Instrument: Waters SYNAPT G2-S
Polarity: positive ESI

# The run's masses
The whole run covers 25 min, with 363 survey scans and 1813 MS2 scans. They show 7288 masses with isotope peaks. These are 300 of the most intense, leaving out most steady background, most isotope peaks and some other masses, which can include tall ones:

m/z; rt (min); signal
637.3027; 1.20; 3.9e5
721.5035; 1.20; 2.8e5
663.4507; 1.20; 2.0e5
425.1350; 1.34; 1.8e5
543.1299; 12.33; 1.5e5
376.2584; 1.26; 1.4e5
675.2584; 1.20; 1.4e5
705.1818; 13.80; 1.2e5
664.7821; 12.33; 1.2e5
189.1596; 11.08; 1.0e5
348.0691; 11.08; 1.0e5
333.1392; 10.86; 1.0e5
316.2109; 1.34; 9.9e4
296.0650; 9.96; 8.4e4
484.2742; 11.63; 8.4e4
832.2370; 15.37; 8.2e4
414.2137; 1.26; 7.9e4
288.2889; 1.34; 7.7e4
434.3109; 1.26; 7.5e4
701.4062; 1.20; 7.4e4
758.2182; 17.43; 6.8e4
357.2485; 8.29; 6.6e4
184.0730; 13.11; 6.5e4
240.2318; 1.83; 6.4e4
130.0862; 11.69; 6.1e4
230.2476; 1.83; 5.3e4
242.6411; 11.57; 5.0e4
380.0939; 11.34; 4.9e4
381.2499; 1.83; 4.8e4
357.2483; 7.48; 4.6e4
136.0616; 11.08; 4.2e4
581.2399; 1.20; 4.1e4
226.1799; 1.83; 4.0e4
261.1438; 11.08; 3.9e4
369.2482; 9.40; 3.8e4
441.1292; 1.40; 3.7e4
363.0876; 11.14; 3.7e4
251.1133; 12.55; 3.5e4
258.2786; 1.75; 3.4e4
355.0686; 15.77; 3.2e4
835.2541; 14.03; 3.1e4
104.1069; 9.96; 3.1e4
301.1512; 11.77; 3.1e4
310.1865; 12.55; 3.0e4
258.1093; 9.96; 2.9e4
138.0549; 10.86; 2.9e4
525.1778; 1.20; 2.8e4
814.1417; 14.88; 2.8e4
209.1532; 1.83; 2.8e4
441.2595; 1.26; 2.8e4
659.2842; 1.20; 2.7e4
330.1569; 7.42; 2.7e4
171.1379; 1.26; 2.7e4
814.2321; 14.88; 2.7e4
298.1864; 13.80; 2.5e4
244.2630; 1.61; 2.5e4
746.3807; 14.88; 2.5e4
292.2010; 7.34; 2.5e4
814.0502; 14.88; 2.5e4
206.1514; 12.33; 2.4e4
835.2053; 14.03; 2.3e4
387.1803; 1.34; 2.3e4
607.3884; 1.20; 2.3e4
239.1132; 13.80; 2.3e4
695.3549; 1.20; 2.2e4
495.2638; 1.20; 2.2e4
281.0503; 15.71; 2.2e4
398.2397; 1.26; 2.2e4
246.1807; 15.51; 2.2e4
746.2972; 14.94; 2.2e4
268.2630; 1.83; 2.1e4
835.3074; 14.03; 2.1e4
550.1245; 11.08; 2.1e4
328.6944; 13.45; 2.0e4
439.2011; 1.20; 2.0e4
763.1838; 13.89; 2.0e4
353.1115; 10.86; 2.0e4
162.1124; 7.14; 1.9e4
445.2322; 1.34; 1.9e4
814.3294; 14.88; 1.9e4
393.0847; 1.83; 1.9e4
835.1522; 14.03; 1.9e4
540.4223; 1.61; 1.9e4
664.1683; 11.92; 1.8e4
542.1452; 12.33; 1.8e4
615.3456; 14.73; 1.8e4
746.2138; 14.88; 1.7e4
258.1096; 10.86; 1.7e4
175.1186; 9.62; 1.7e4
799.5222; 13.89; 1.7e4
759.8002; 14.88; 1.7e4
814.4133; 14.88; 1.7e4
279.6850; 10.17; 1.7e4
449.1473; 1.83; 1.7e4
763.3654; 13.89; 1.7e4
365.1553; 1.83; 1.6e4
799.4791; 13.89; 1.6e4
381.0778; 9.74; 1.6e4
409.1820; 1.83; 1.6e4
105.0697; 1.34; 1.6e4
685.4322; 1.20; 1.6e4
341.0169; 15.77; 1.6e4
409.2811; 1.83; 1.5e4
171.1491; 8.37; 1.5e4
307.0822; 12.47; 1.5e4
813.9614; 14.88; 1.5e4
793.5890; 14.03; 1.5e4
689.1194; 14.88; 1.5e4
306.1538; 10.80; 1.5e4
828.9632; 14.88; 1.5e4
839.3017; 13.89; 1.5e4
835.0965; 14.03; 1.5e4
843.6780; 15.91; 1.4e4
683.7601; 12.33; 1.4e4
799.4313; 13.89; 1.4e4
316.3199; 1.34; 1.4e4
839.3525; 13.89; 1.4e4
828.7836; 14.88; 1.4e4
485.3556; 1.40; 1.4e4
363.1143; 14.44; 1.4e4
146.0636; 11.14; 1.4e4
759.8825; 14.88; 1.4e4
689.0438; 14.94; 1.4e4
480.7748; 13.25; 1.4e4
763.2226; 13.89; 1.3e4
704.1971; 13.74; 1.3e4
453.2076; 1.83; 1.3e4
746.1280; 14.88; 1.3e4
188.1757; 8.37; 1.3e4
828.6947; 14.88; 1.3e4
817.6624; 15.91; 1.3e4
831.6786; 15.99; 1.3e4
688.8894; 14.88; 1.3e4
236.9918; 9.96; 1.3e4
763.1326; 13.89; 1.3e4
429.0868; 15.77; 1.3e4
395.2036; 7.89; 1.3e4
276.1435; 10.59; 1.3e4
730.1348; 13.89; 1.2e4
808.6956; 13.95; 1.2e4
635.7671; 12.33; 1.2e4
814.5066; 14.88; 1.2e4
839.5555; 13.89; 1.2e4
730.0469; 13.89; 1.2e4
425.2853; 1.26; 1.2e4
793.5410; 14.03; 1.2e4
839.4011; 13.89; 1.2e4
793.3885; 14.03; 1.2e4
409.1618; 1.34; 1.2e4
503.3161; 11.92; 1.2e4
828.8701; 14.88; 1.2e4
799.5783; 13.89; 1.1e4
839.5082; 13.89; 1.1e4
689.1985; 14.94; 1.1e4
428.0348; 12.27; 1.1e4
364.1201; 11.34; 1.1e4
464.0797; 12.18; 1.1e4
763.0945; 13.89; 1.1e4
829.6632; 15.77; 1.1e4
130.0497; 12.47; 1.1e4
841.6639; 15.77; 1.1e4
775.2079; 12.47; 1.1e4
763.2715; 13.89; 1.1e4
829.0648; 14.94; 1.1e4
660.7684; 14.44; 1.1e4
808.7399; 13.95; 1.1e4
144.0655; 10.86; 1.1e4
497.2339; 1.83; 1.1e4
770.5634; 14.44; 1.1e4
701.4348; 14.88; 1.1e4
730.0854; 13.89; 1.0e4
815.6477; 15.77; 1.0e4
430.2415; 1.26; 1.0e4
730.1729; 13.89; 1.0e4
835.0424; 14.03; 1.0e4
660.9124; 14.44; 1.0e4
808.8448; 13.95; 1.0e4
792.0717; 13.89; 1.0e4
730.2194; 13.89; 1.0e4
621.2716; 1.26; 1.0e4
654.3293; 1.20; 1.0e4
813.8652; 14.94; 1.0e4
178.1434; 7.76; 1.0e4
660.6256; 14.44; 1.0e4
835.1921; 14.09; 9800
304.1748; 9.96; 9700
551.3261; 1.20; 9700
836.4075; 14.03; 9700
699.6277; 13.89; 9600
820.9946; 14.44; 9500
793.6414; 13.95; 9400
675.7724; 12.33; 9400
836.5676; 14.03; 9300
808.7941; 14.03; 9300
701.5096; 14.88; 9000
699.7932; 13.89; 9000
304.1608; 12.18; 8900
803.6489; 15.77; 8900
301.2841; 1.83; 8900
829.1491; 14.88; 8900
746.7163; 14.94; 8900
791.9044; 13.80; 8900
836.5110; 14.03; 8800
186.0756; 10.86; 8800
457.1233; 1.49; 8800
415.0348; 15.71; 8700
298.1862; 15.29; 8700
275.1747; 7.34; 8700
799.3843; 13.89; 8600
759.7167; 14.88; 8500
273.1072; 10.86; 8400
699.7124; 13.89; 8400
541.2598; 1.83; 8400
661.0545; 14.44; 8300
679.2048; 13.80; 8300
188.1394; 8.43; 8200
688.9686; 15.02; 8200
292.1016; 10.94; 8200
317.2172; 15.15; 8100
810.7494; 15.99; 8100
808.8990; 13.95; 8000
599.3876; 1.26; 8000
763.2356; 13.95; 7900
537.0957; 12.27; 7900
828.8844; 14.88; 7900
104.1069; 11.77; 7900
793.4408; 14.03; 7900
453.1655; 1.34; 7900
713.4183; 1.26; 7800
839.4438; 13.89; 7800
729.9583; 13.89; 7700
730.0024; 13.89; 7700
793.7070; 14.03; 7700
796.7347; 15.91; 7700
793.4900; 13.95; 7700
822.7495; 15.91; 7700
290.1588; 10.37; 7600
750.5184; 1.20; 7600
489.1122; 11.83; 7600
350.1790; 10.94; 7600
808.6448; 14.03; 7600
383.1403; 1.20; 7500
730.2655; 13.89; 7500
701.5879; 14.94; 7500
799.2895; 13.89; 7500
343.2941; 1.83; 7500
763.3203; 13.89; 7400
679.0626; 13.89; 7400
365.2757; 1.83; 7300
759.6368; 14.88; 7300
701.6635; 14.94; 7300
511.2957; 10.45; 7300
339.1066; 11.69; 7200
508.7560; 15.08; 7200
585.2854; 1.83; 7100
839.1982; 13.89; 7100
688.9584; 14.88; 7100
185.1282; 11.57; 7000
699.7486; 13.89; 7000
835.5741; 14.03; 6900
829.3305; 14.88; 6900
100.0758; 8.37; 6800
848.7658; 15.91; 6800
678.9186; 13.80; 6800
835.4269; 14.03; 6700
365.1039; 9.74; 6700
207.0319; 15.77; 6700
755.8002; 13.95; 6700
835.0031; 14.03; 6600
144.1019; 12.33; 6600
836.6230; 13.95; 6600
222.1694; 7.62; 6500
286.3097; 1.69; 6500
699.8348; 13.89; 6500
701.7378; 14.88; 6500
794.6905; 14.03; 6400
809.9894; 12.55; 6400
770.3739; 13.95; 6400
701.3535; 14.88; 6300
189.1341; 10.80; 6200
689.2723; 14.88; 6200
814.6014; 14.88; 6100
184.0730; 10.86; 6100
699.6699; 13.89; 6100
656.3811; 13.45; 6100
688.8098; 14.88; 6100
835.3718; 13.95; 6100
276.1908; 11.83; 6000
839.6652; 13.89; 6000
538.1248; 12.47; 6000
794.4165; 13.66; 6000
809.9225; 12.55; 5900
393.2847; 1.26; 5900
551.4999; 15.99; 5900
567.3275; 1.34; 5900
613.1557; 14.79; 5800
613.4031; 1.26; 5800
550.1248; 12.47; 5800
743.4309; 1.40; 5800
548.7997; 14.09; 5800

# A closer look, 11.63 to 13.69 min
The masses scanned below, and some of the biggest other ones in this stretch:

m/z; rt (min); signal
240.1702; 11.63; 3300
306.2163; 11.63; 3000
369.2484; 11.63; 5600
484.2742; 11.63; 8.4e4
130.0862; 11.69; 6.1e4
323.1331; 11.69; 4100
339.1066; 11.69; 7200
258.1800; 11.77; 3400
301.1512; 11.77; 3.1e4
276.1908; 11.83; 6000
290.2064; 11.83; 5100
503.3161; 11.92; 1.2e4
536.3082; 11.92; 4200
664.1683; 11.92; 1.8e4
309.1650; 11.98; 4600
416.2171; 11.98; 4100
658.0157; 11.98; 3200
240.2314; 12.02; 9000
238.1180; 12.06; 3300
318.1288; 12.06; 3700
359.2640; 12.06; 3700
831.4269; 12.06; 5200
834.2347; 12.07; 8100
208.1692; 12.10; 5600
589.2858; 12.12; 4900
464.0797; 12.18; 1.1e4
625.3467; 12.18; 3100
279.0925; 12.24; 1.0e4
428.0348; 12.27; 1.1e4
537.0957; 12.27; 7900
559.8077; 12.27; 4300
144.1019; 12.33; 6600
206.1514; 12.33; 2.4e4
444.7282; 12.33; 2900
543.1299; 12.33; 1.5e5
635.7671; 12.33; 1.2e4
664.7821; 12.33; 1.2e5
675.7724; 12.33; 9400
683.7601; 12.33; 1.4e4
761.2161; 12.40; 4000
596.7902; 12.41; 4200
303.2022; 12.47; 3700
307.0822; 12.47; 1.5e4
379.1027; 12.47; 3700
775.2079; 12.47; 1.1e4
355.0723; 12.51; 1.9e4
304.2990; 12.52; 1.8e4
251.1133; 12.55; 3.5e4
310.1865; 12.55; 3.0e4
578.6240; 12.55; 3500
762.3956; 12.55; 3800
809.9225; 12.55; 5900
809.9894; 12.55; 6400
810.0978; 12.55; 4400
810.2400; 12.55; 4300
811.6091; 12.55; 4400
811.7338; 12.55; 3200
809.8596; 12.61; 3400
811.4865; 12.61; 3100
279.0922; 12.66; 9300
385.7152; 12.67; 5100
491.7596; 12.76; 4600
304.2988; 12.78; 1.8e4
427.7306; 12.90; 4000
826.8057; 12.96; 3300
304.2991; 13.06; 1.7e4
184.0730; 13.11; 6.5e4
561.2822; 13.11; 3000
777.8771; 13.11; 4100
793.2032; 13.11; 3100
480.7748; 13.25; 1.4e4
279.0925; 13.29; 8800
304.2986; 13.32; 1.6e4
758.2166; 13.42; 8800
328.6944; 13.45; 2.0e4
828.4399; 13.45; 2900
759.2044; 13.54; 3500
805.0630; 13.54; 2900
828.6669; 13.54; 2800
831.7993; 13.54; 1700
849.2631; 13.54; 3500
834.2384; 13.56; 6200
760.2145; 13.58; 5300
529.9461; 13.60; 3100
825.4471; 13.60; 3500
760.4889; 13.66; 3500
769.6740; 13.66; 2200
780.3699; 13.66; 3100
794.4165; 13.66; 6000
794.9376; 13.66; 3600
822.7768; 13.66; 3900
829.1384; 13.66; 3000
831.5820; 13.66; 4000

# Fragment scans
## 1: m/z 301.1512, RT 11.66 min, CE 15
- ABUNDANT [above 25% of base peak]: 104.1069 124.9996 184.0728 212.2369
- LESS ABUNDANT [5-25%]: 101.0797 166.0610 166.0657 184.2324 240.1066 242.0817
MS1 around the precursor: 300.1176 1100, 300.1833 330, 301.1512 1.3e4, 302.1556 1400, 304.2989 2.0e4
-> Fragments with one fitting formula: 104.1069 C5H14NO+. Possible markers: 104.1069 (choline). Formula: undetermined. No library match.

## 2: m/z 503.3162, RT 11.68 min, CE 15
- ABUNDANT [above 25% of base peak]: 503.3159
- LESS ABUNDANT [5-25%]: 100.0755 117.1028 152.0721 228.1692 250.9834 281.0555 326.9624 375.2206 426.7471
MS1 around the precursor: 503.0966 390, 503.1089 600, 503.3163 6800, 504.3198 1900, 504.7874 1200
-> Tentative composition C30H45O6+. What was isolated is the M+2 isotope of that ion.

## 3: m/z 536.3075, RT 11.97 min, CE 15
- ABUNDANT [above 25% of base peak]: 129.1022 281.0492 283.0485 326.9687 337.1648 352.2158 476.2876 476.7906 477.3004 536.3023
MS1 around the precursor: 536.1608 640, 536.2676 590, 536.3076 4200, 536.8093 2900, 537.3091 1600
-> Likely multiply charged ion. Another ion of the same compound would help confirm this. The spectrum may be mixed.

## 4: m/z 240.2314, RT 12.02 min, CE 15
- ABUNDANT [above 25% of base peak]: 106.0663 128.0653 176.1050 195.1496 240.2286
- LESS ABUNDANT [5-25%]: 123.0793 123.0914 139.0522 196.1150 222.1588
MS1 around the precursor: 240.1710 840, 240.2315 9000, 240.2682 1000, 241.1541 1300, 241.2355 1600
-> Formula: undetermined. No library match.

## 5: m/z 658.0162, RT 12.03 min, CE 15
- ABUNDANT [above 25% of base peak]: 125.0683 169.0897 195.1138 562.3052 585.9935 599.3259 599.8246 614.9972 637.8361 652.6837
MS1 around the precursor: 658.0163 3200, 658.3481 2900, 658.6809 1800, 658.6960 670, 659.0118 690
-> Likely multiply charged ion. Another ion of the same compound would help confirm this. The spectrum may be mixed.

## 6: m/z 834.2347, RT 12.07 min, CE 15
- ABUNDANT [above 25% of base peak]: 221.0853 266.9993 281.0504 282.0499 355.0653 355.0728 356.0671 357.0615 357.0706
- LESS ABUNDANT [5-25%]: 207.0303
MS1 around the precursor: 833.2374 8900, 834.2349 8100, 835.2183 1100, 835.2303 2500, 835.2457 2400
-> Formula: undetermined. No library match. The spectrum may be mixed.

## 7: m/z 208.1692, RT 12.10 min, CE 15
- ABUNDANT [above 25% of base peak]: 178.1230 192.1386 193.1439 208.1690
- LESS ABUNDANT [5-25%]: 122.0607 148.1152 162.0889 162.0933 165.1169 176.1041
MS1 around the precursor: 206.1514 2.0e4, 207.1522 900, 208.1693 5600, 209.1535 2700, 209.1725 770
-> Tentative composition C13H22NO+. A better scan would help confirm this.
Ranked candidates for C13H21NO [M+H]+: 3,6-ditert-butyl-1H-pyridin-2-one, CC(C)(C)c1ccc(C(C)(C)C)c(=O)[nH]1 0.10; 2,6-ditert-butyl-1H-pyridin-4-one, CC(C)(C)c1cc(=O)cc(C(C)(C)C)[nH]1 0.03; something else 0.87
Fragment ions: 122.0607 = C7H8NO+ (loss of C6H14); 178.1230 = C11H16NO+ (loss of C2H6); 192.1386 = C12H18NO+ (loss of CH4); 208.1690 = C13H22NO+ precursor

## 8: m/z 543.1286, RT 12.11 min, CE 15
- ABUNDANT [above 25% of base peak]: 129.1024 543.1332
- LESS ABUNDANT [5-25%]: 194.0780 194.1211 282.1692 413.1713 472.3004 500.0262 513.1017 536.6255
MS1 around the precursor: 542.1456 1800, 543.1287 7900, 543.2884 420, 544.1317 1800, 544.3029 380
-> Fragments with one fitting formula: 129.1024 C6H13N2O+. Formula: undetermined. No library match.

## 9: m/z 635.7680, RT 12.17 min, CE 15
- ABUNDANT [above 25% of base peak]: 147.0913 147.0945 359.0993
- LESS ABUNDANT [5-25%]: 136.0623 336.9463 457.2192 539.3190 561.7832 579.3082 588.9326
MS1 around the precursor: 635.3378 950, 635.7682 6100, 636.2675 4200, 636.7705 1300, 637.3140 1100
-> Likely multiply charged ion. Another ion of the same compound would help confirm this. The spectrum may be mixed.

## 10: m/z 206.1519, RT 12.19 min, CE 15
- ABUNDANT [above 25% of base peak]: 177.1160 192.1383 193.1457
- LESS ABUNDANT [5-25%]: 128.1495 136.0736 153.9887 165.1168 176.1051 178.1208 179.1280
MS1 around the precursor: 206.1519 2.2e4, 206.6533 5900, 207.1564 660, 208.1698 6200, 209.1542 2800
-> Likely multiply charged ion. Another ion of the same compound would help confirm this.

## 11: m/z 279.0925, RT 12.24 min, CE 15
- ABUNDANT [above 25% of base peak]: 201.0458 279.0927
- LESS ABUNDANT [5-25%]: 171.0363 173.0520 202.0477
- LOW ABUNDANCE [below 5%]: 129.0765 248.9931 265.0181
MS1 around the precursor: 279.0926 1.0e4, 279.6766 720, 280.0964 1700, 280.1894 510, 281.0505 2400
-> Tentatively Triphenylphosphine oxide, O=P(c1ccccc1)(c1ccccc1)c1ccccc1 (C18H15OP, [M+H]+). The call may need more than this one scan.
Ranked candidates for C18H15OP [M+H]+: Triphenylphosphine oxide, O=P(c1ccccc1)(c1ccccc1)c1ccccc1 0.50; something else 0.50
Fragment ions: 201.0458 = C12H10OP+ (loss of C6H6); 279.0927 = C18H16OP+ precursor

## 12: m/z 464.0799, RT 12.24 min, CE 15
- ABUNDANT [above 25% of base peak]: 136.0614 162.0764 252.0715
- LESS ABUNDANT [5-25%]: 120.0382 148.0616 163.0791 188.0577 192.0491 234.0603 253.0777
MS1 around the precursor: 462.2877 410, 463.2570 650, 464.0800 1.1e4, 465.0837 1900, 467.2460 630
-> [M+H]+ of C14H18N5O11P, probably N(6)-(1,2-dicarboxyethyl)-AMP, O=C(O)CC(Nc1ncnc2c1ncn2C1OC(COP(=O)(O)O)C(O)C1O)C(=O)O.
Ranked candidates for C14H18N5O11P [M+H]+: N(6)-(1,2-dicarboxyethyl)-AMP, O=C(O)CC(Nc1ncnc2c1ncn2C1OC(COP(=O)(O)O)C(O)C1O)C(=O)O 0.75; O=C(CC(Nc1ncnc2c1ncn2C1OC(CO)C(O)C1O)C(=O)O)OP(=O)(O)O (in silico) 0.04; something else 0.21
Fragment ions: 148.0616 = C6H6N5+

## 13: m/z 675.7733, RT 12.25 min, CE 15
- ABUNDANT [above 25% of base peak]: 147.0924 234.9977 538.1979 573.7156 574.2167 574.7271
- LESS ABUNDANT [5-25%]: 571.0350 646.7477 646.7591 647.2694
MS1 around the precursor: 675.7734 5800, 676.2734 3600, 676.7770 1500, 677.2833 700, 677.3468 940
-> Likely multiply charged ion. Another ion of the same compound would help confirm this. The spectrum may be mixed.

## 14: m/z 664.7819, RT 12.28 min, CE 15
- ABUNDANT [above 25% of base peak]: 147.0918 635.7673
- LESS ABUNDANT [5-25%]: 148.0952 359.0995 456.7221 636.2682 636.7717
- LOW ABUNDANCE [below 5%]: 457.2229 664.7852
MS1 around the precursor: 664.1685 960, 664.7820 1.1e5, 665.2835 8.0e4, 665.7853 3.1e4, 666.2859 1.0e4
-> Likely multiply charged ion. Another ion of the same compound would help confirm this.

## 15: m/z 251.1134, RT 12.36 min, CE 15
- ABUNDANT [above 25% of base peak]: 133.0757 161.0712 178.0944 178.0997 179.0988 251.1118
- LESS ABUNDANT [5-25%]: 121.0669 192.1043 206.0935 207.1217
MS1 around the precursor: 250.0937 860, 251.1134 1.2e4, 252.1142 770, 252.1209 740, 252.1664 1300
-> Fragments with one fitting formula: 133.0757 C8H9N2+. Formula: undetermined. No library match.

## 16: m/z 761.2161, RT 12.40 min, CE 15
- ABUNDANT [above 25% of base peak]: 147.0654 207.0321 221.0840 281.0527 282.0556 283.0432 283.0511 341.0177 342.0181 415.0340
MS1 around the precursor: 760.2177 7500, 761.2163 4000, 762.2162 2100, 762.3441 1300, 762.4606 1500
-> Formula: undetermined. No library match. The spectrum may be mixed.

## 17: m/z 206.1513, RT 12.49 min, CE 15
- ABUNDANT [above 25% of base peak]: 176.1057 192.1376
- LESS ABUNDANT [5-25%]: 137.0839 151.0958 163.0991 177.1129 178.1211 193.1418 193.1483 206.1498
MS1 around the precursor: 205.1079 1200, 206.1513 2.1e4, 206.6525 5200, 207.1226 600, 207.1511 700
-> Likely multiply charged ion. Another ion of the same compound would help confirm this.

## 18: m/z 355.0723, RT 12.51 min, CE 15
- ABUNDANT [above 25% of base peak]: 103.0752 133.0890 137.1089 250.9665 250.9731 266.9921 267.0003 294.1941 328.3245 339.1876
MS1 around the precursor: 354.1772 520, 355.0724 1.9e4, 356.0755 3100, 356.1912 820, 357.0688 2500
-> Ion formula C10H19N4O6S2+; adduct and structure open. A better scan would help confirm this.

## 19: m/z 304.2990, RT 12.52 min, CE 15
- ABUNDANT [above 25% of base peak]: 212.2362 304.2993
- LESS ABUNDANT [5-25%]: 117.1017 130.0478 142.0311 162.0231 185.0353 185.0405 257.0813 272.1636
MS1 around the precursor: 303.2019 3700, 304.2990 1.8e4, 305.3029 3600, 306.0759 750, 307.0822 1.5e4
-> [M]+ of C21H38N; a weak lead is Benzododecinium, CCCCCCCCCCCC[N+](C)(C)Cc1ccccc1 or something close to it. Class: Benzene and substituted derivatives.
Fragment ions: 212.2362 = C14H30N+ (loss of C7H8); 304.2993 = C21H38N+ precursor

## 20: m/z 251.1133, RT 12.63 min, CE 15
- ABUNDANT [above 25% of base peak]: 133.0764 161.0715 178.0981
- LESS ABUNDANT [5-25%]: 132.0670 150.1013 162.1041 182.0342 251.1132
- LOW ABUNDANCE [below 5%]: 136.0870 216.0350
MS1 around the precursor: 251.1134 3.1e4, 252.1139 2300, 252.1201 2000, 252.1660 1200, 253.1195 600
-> Formula candidates: C11H15N4O3+ 0.59. If C11H15N4O3+: assigned ions: 178.0981 C9H12N3O+, 161.0715 C9H9N2O+, 136.0870 C7H10N3+, 133.0764 C8H9N2+. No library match.

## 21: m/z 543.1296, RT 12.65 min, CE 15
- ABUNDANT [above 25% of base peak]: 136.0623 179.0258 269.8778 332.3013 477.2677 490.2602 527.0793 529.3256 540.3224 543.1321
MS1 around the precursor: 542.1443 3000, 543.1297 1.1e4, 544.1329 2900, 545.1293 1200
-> Formula: undetermined. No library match.

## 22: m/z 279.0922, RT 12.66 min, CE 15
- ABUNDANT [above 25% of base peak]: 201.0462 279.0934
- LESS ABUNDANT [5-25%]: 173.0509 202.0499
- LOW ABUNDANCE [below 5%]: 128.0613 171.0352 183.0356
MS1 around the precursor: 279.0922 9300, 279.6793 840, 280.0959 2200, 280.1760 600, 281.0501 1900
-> [M+H]+ of C18H15OP, probably Triphenylphosphine oxide, O=P(c1ccccc1)(c1ccccc1)c1ccccc1. Class: Benzene and substituted derivatives.
Ranked candidates for C18H15OP [M+H]+: Triphenylphosphine oxide, O=P(c1ccccc1)(c1ccccc1)c1ccccc1 0.71; something else 0.29
Fragment ions: 201.0462 = C12H10OP+ (*P(=O)(c1ccccc1)c1ccccc1); 279.0934 = C18H16OP+ precursor

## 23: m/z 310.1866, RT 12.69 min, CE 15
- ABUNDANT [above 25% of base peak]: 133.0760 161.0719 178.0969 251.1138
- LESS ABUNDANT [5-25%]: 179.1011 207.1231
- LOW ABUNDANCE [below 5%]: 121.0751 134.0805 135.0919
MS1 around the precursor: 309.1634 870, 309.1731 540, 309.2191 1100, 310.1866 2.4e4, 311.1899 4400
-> Neutral losses: C3H9N to 251.1138. Fragments with one fitting formula: 133.0760 C8H9N2+. Formula candidates: C14H24N5O3+ 0.39. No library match.

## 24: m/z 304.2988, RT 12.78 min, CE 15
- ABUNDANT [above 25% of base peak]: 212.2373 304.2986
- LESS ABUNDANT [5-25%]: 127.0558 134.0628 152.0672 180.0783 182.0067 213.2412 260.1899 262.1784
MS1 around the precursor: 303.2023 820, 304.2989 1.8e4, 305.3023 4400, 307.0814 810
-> [M]+ of C21H38N; a weak lead is Benzododecinium, CCCCCCCCCCCC[N+](C)(C)Cc1ccccc1 or something close to it. Class: Benzene and substituted derivatives.
Fragment ions: 212.2373 = C14H30N+ (loss of C7H8); 304.2986 = C21H38N+ precursor

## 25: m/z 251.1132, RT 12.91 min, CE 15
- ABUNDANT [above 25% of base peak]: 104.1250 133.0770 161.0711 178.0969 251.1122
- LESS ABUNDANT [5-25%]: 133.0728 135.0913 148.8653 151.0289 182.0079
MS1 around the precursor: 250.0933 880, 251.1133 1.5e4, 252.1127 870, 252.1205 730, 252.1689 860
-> Fragments with one fitting formula: 135.0913 C8H11N2+. Formula: undetermined. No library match.

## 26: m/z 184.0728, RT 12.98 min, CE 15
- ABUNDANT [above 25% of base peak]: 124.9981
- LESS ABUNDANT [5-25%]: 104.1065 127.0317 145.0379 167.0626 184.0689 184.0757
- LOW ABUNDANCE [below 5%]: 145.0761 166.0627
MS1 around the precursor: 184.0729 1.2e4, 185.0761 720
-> Tentative composition C5H15NO4P+. A better scan would help confirm this. Much of the strong signal is not assigned to this ion.

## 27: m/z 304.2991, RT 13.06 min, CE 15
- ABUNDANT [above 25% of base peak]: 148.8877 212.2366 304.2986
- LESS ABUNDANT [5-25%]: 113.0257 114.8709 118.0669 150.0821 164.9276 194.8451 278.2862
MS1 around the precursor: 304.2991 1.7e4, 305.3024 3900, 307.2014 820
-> [M]+ of C21H38N; a weak lead is Benzododecinium, CCCCCCCCCCCC[N+](C)(C)Cc1ccccc1 or something close to it.

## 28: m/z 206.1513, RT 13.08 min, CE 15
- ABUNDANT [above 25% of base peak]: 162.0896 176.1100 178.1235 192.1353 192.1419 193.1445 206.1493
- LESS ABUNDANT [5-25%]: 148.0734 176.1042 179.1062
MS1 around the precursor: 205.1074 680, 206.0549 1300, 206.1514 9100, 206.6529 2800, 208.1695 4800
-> Formula: undetermined. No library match. The spectrum may be mixed.

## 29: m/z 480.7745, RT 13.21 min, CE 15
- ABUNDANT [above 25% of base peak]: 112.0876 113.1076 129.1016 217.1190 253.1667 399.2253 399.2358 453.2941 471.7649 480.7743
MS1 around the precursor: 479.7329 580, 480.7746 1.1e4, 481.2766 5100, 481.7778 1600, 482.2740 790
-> Likely multiply charged ion. Another ion of the same compound would help confirm this.

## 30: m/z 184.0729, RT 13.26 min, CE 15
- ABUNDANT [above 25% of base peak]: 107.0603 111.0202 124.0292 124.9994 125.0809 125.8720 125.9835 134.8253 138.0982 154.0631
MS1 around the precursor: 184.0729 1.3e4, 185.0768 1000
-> Tentative composition C5H15NO4P+. Much of the strong signal is not assigned to this ion.

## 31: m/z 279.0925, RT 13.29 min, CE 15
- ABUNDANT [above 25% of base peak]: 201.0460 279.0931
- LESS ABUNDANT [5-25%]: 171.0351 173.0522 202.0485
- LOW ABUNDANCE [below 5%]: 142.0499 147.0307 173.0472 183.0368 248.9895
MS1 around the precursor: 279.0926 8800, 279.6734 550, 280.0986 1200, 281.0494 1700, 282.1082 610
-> C18H16OP+; most likely C18H15OP as [M+H]+. No structure assigned. The call may need more than this one scan.
Fragment ions: 201.0460 = C12H10OP+ (loss of C6H6); 279.0931 = C18H16OP+ precursor

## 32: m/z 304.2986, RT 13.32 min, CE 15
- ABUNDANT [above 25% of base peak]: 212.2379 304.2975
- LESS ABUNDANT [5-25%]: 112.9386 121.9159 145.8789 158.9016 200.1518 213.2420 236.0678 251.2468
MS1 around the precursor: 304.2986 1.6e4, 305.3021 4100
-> [M]+ of C21H38N; a weak lead is Benzododecinium, CCCCCCCCCCCC[N+](C)(C)Cc1ccccc1 or something close to it. Much of the strong signal is not assigned to this ion.

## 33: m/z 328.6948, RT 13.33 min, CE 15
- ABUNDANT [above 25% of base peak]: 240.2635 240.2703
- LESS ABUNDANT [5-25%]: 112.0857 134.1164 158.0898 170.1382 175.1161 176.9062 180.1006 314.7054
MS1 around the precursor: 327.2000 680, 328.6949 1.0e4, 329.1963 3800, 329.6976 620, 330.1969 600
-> Likely multiply charged ion. Another ion of the same compound would help confirm this.

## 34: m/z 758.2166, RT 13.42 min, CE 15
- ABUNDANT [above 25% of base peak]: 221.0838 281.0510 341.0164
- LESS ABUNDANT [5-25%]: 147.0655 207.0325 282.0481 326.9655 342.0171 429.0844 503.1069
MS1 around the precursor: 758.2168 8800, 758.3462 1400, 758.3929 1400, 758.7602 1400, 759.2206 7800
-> Likely siloxane background ion. The spectrum may be mixed.

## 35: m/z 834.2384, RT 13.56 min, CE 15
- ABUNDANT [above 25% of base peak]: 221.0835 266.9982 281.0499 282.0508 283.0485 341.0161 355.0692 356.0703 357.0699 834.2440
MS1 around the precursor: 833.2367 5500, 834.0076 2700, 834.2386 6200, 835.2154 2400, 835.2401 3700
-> Formula: undetermined. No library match. The spectrum may be mixed.

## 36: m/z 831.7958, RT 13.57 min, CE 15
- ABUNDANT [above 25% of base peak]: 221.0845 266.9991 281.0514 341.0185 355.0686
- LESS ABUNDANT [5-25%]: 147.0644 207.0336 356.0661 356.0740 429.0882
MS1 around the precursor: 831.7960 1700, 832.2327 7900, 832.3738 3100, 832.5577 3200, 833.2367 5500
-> Formula: undetermined. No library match. The spectrum may be mixed.

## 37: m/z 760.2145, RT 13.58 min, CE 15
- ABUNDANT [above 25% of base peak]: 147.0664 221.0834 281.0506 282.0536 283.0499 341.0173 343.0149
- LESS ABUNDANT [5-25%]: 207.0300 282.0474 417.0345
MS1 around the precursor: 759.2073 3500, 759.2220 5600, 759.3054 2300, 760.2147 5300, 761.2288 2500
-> Likely siloxane background ion. The spectrum may be mixed.

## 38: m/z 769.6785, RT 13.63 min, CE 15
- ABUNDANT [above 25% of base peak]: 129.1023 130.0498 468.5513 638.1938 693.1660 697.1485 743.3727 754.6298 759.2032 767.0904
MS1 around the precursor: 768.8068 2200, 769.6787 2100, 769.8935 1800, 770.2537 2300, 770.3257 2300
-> Fragments with one fitting formula: 130.0498 C5H8NO3+, 129.1023 C6H13N2O+. Formula: undetermined. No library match. The spectrum may be mixed.

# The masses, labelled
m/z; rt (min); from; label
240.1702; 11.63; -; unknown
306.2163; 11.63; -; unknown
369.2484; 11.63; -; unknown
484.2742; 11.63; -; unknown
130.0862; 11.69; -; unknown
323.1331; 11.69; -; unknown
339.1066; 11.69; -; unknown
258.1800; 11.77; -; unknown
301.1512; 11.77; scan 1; unknown
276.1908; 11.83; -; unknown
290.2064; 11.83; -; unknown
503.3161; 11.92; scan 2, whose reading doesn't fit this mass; unknown
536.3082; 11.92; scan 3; probably a multiply charged ion
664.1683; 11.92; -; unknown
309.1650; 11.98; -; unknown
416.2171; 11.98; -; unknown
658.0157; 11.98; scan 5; probably a multiply charged ion
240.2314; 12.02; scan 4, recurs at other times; unknown (perhaps background, or a peak's tail)
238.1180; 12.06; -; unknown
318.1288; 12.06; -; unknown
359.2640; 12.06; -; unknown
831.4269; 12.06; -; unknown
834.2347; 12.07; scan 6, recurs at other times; unknown (perhaps background, or a peak's tail)
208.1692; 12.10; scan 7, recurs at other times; tentatively C13H22NO+ (perhaps background, or a peak's tail)
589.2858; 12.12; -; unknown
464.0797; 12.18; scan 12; likely N(6)-(1,2-dicarboxyethyl)-AMP, C14H18N5O11P [M+H]+
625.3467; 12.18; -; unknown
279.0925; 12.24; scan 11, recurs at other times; tentatively Triphenylphosphine oxide, C18H15OP [M+H]+, usually a lab contaminant (perhaps background, or a peak's tail)
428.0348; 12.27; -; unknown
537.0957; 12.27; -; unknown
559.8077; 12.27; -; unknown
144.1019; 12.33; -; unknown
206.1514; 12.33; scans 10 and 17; probably a multiply charged ion
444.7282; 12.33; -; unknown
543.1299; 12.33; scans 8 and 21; unknown
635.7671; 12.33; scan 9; probably a multiply charged ion
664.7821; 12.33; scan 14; probably a multiply charged ion
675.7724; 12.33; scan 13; probably a multiply charged ion
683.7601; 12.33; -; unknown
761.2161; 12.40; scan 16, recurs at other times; unknown (perhaps background, or a peak's tail)
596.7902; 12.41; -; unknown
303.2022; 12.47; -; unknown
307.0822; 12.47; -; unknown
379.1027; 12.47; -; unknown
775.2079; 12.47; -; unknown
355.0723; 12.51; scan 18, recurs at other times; probably C10H19N4O6S2+ (perhaps background, or a peak's tail)
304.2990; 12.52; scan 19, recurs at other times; tentatively Benzododecinium or an isomer, C21H38N [M]+, usually a lab contaminant (perhaps background, or a peak's tail)
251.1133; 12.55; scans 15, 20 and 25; unknown
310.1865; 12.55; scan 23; unknown
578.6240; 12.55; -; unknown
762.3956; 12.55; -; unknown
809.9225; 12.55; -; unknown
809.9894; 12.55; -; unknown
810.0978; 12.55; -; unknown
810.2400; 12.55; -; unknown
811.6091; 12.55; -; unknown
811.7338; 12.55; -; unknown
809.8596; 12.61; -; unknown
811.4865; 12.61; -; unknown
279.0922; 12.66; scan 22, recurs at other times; likely Triphenylphosphine oxide, C18H15OP [M+H]+, usually a lab contaminant (perhaps background, or a peak's tail)
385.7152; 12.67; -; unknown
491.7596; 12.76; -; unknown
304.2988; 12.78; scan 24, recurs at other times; tentatively Benzododecinium or an isomer, C21H38N [M]+, usually a lab contaminant (perhaps background, or a peak's tail)
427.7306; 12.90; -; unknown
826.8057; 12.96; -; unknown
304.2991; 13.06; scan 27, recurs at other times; tentatively Benzododecinium or an isomer, C21H38N [M]+, usually a lab contaminant (perhaps background, or a peak's tail)
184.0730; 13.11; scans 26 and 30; tentatively C5H15NO4P+ (the spectrum may be mixed)
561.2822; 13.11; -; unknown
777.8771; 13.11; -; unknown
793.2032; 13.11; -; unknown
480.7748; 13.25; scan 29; probably a multiply charged ion
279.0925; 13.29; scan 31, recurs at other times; probably C18H15OP [M+H]+ (perhaps background, or a peak's tail)
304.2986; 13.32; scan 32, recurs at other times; tentatively Benzododecinium or an isomer, C21H38N [M]+ (the spectrum may be mixed), usually a lab contaminant (perhaps background, or a peak's tail)
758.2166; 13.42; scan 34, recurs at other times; probably a siloxane background ion (perhaps background, or a peak's tail)
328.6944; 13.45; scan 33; probably a multiply charged ion
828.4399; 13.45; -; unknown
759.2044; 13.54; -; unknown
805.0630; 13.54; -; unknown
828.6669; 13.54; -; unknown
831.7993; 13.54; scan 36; unknown
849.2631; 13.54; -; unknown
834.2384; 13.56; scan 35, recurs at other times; unknown (perhaps background, or a peak's tail)
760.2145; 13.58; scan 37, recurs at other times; probably a siloxane background ion (perhaps background, or a peak's tail)
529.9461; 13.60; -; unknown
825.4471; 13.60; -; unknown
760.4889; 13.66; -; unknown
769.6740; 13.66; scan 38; unknown
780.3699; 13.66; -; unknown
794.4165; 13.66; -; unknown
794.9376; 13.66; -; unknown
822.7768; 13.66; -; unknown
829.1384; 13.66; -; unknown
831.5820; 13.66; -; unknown